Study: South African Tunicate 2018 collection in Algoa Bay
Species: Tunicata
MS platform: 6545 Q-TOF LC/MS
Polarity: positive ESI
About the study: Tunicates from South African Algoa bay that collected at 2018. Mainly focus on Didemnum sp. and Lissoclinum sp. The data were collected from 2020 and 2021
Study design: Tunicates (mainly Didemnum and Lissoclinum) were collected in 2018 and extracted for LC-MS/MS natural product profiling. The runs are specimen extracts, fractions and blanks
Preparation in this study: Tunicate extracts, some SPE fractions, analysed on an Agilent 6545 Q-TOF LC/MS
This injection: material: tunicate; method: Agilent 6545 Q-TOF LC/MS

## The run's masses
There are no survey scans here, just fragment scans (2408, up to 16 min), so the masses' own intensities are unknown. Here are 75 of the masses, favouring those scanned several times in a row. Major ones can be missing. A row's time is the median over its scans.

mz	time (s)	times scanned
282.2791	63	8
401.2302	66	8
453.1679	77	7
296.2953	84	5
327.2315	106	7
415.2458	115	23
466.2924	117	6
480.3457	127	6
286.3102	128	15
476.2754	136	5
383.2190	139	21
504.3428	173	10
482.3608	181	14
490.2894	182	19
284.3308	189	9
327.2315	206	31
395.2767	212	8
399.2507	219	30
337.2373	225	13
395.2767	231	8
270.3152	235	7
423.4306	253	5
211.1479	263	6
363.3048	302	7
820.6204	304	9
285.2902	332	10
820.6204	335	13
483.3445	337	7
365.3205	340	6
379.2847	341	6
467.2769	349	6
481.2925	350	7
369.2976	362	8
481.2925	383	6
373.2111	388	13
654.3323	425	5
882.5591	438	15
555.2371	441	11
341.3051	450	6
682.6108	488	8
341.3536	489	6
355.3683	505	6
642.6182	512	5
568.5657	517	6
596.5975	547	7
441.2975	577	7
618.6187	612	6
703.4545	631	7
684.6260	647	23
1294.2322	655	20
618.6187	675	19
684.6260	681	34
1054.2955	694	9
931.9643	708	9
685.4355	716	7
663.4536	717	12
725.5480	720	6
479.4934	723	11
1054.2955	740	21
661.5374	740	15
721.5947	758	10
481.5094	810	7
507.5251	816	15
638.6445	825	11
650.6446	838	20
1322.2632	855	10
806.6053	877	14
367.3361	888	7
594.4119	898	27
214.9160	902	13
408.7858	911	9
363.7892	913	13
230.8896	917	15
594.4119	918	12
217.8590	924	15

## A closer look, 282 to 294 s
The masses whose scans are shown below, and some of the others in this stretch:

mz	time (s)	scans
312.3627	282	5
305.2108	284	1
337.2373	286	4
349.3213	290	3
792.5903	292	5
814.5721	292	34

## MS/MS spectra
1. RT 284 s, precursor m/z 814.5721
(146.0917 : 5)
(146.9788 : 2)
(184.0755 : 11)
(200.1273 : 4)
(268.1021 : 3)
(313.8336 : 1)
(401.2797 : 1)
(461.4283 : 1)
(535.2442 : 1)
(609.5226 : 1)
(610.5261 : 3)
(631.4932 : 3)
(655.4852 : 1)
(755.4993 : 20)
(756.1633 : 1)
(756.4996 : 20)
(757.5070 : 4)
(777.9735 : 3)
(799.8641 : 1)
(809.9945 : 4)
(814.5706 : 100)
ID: Ion C46H82NNaO7P+, likely [M+Na]+ of C46H82NO7P; structure open. Estimated probability 0.74.
Annotated peaks: m/z 184.0755 C12H10NO+; m/z 200.1273 C10H18NO3+; m/z 610.5261 C35H74NNaO3P+; m/z 755.4993 C43H73NaO7P+; m/z 814.5706 C46H82NNaO7P+ precursor

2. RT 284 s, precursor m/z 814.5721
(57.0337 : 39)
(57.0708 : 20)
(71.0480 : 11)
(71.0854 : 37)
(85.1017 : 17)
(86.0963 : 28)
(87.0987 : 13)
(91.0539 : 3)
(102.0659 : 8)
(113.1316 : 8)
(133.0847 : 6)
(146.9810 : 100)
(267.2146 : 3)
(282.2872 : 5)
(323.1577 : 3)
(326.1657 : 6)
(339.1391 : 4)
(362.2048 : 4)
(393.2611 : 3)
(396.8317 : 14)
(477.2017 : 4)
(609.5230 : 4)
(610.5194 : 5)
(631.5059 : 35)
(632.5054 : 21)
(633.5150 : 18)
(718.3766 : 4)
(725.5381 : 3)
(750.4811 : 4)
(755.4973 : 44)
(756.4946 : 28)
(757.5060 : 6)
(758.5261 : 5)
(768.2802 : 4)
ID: Ion C46H82NNaO7P+, likely [M+Na]+ of C46H82NO7P; structure open. Estimated probability 0.85. Likely class: Glycerophospholipids.
Annotated peaks: m/z 57.0337 C3H5O+; m/z 57.0708 C4H9+; m/z 71.0854 C5H11+; m/z 85.1017 C6H13+; m/z 86.0963 C5H12N+; m/z 113.1316 C8H17+; m/z 146.9810 C2H5NaO4P+; m/z 477.2017 C23H35NaO7P+; m/z 755.4973 C43H73NaO7P+; m/z 756.4946 C42H72NNaO7P+

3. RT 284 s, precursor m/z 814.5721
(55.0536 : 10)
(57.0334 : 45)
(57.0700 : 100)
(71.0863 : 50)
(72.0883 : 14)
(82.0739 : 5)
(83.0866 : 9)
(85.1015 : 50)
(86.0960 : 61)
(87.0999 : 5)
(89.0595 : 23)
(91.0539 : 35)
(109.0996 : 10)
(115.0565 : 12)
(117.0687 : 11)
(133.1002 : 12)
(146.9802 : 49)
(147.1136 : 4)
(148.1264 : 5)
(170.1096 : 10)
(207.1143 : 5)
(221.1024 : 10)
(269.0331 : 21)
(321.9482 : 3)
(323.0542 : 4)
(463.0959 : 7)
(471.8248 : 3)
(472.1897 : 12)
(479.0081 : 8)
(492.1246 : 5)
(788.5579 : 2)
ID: A weak lead: PC O-38:6, C46H82NO7P, [M+Na]+. Estimated probability 0.58.
Annotated peaks: m/z 55.0536 C4H7+; m/z 57.0334 C3H5O+; m/z 57.0700 C4H9+; m/z 71.0863 C5H11+; m/z 85.1015 C6H13+; m/z 86.0960 C5H12N+; m/z 91.0539 C7H7+; m/z 133.1002 C10H13+

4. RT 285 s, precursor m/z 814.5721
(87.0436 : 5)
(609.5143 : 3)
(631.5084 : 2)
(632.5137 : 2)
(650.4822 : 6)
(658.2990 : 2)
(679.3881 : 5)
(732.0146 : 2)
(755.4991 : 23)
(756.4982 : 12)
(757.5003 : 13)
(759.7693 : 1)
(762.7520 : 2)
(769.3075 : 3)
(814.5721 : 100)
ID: Likely the lipid PC O-38:6 (C46H82NO7P, [M+Na]+). Estimated probability 0.74.
Annotated peaks: m/z 87.0436 C4H7O2+; m/z 755.4991 C43H73NaO7P+; m/z 757.5003 C42H73NNaO7P+•; m/z 814.5721 C46H82NNaO7P+ precursor

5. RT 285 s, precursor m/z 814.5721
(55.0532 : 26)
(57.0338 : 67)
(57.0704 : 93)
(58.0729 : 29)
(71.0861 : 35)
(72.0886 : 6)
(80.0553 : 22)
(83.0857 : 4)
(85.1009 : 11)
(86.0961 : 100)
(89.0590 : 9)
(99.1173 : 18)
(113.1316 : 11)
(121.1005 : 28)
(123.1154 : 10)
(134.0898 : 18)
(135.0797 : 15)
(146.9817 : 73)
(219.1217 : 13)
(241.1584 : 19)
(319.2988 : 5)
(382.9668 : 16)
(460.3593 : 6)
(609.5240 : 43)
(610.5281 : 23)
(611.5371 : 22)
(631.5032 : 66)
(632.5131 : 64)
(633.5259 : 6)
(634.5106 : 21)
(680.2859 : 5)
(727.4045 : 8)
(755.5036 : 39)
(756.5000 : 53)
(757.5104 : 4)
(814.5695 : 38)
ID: Ion C46H82NNaO7P+, likely [M+Na]+ of C46H82NO7P; structure open. Estimated probability 0.74.
Annotated peaks: m/z 55.0532 C4H7+; m/z 57.0338 C3H5O+; m/z 57.0704 C4H9+; m/z 71.0861 C5H11+; m/z 83.0857 C6H11+; m/z 85.1009 C6H13+; m/z 86.0961 C5H12N+; m/z 99.1173 C7H15+; m/z 113.1316 C8H17+; m/z 121.1005 C9H13+; m/z 135.0797 C9H11O+; m/z 146.9817 C2H5NaO4P+; m/z 241.1584 C17H21O+; m/z 610.5281 C35H74NNaO3P+; m/z 633.5259 C43H69O3+; m/z 814.5695 C46H82NNaO7P+ precursor

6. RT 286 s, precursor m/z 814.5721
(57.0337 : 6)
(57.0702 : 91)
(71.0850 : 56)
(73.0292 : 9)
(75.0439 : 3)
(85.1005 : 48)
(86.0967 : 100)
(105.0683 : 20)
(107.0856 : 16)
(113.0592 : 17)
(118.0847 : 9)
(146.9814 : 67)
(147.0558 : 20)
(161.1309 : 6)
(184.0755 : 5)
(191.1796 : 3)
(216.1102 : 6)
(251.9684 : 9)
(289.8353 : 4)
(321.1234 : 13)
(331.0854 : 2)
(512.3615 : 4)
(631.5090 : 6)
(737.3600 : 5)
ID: A weak lead: PC O-38:6, C46H82NO7P, [M+Na]+. Estimated probability 0.58.
Annotated peaks: m/z 57.0337 C3H5O+; m/z 57.0702 C4H9+; m/z 71.0850 C5H11+; m/z 73.0292 C3H5O2+; m/z 85.1005 C6H13+; m/z 86.0967 C5H12N+; m/z 107.0856 C8H11+; m/z 113.0592 C6H9O2+; m/z 146.9814 C2H5NaO4P+; m/z 184.0755 C12H10NO+

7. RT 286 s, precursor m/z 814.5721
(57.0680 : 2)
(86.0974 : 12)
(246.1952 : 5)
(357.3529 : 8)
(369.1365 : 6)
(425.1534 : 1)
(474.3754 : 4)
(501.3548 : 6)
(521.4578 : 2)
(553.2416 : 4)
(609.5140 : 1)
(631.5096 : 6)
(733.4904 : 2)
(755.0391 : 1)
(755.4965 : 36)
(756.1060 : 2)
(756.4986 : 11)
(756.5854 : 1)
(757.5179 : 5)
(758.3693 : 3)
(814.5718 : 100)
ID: Likely the lipid PC O-38:6 (C46H82NO7P, [M+Na]+). Estimated probability 0.73.
Annotated peaks: m/z 86.0974 C5H12N+; m/z 357.3529 C26H45+; m/z 521.4578 C33H61O4+; m/z 631.5096 C43H67O3+; m/z 755.4965 C43H73NaO7P+; m/z 814.5718 C46H82NNaO7P+ precursor

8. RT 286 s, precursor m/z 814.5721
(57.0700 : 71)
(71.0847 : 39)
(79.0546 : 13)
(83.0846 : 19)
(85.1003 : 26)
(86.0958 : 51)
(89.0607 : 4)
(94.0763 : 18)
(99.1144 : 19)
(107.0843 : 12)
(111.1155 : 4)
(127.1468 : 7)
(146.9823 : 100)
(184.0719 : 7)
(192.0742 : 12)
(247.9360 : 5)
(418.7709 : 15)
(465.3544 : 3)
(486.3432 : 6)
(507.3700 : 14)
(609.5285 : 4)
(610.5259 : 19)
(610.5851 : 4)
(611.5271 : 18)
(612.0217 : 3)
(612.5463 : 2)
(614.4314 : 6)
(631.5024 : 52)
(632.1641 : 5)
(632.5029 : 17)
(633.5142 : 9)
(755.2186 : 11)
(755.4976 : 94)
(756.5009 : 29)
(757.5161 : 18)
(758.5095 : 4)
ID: Ion C46H82NNaO7P+, likely [M+Na]+ of C46H82NO7P; structure open. Estimated probability 0.85. Likely class: Glycerophospholipids.
Annotated peaks: m/z 57.0700 C4H9+; m/z 71.0847 C5H11+; m/z 79.0546 C6H7+; m/z 83.0846 C6H11+; m/z 85.1003 C6H13+; m/z 86.0958 C5H12N+; m/z 146.9823 C2H5NaO4P+; m/z 755.4976 C43H73NaO7P+; m/z 757.5161 C43H75NaO7P+

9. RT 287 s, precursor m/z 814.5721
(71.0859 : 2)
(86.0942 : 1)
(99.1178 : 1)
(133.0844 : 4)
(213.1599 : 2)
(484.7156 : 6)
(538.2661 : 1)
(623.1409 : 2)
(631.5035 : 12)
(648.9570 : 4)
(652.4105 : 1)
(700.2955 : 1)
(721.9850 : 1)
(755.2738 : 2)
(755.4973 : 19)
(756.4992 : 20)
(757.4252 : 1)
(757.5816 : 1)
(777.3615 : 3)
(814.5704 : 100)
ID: Ion formula probably C46H82NNaO7P+.

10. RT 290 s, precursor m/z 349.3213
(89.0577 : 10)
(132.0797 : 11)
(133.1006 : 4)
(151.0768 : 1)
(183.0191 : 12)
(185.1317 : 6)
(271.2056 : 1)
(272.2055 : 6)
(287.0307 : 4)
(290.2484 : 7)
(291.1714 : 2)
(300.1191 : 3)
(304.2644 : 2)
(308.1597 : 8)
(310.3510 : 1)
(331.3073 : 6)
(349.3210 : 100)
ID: Ion formula probably C22H41N2O+. This scan alone may not settle the call.

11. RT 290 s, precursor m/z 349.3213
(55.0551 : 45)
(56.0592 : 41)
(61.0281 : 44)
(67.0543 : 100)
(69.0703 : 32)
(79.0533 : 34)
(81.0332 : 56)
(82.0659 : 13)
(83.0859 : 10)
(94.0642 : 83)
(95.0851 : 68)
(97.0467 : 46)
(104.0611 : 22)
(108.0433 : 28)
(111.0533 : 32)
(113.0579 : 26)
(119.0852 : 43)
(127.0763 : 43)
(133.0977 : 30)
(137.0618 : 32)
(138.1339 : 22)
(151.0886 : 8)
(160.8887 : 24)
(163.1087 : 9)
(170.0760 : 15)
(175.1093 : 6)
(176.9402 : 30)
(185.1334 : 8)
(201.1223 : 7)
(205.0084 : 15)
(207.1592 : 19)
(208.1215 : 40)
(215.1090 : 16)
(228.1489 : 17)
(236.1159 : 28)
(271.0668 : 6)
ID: Ion formula probably C22H41N2O+.

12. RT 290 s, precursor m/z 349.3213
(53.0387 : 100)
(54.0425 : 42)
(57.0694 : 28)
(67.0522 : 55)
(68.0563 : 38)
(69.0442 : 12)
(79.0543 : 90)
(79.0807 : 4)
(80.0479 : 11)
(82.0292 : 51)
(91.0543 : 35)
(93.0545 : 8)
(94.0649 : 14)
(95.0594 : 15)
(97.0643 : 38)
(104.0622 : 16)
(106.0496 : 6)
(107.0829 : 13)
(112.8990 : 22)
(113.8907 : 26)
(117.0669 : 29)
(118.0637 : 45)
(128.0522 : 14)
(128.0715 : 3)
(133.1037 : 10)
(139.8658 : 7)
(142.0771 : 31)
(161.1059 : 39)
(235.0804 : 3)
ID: Ion formula C22H41N2O+; adduct and structure open. Estimated probability 0.90.
Annotated peaks: m/z 53.0387 C4H5+; m/z 57.0694 C4H9+; m/z 69.0442 C3H5N2+; m/z 79.0543 C6H7+; m/z 82.0292 C4H4NO+; m/z 91.0543 C7H7+; m/z 94.0649 C6H8N+; m/z 95.0594 C5H7N2+; m/z 97.0643 C6H9O+; m/z 104.0622 C8H8+•; m/z 142.0771 C11H10+•

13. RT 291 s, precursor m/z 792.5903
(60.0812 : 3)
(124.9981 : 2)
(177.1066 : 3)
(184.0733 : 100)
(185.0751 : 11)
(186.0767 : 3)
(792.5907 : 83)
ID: [M+H]+ of PC O-38:6, C46H82NO7P (rule-based lipid annotation).
Annotated peaks: m/z 184.0733 C5H15NO4P+; m/z 792.5907 C46H83NO7P+ precursor

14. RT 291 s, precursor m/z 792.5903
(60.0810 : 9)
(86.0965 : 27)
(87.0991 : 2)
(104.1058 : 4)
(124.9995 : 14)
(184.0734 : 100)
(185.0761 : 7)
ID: [M+H]+ of PC O-38:6, C46H82NO7P (rule-based lipid annotation). Sum composition; the individual chains are not resolved.
Annotated peaks: m/z 60.0810 C3H10N+; m/z 86.0965 C5H12N+; m/z 124.9995 C2H6O4P+; m/z 184.0734 C5H15NO4P+

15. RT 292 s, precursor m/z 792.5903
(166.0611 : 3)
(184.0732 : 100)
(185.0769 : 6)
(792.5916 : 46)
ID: Lipid: PC O-38:6 (C46H82NO7P, [M+H]+). Sum composition; the individual chains are not resolved.
Annotated peaks: m/z 184.0732 C5H15NO4P+; m/z 792.5916 C46H83NO7P+ precursor

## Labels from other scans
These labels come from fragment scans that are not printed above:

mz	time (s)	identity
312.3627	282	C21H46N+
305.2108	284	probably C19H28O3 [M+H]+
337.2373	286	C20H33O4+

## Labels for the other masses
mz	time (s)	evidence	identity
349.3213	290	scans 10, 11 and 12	tentatively C22H41N2O+
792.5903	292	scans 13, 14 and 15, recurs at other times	PC O-38:6, C46H82NO7P [M+H]+ (perhaps background, or a peak's tail)
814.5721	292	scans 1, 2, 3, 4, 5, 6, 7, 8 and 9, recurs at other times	likely PC O-38:6, C46H82NO7P [M+Na]+ (perhaps background, or a peak's tail)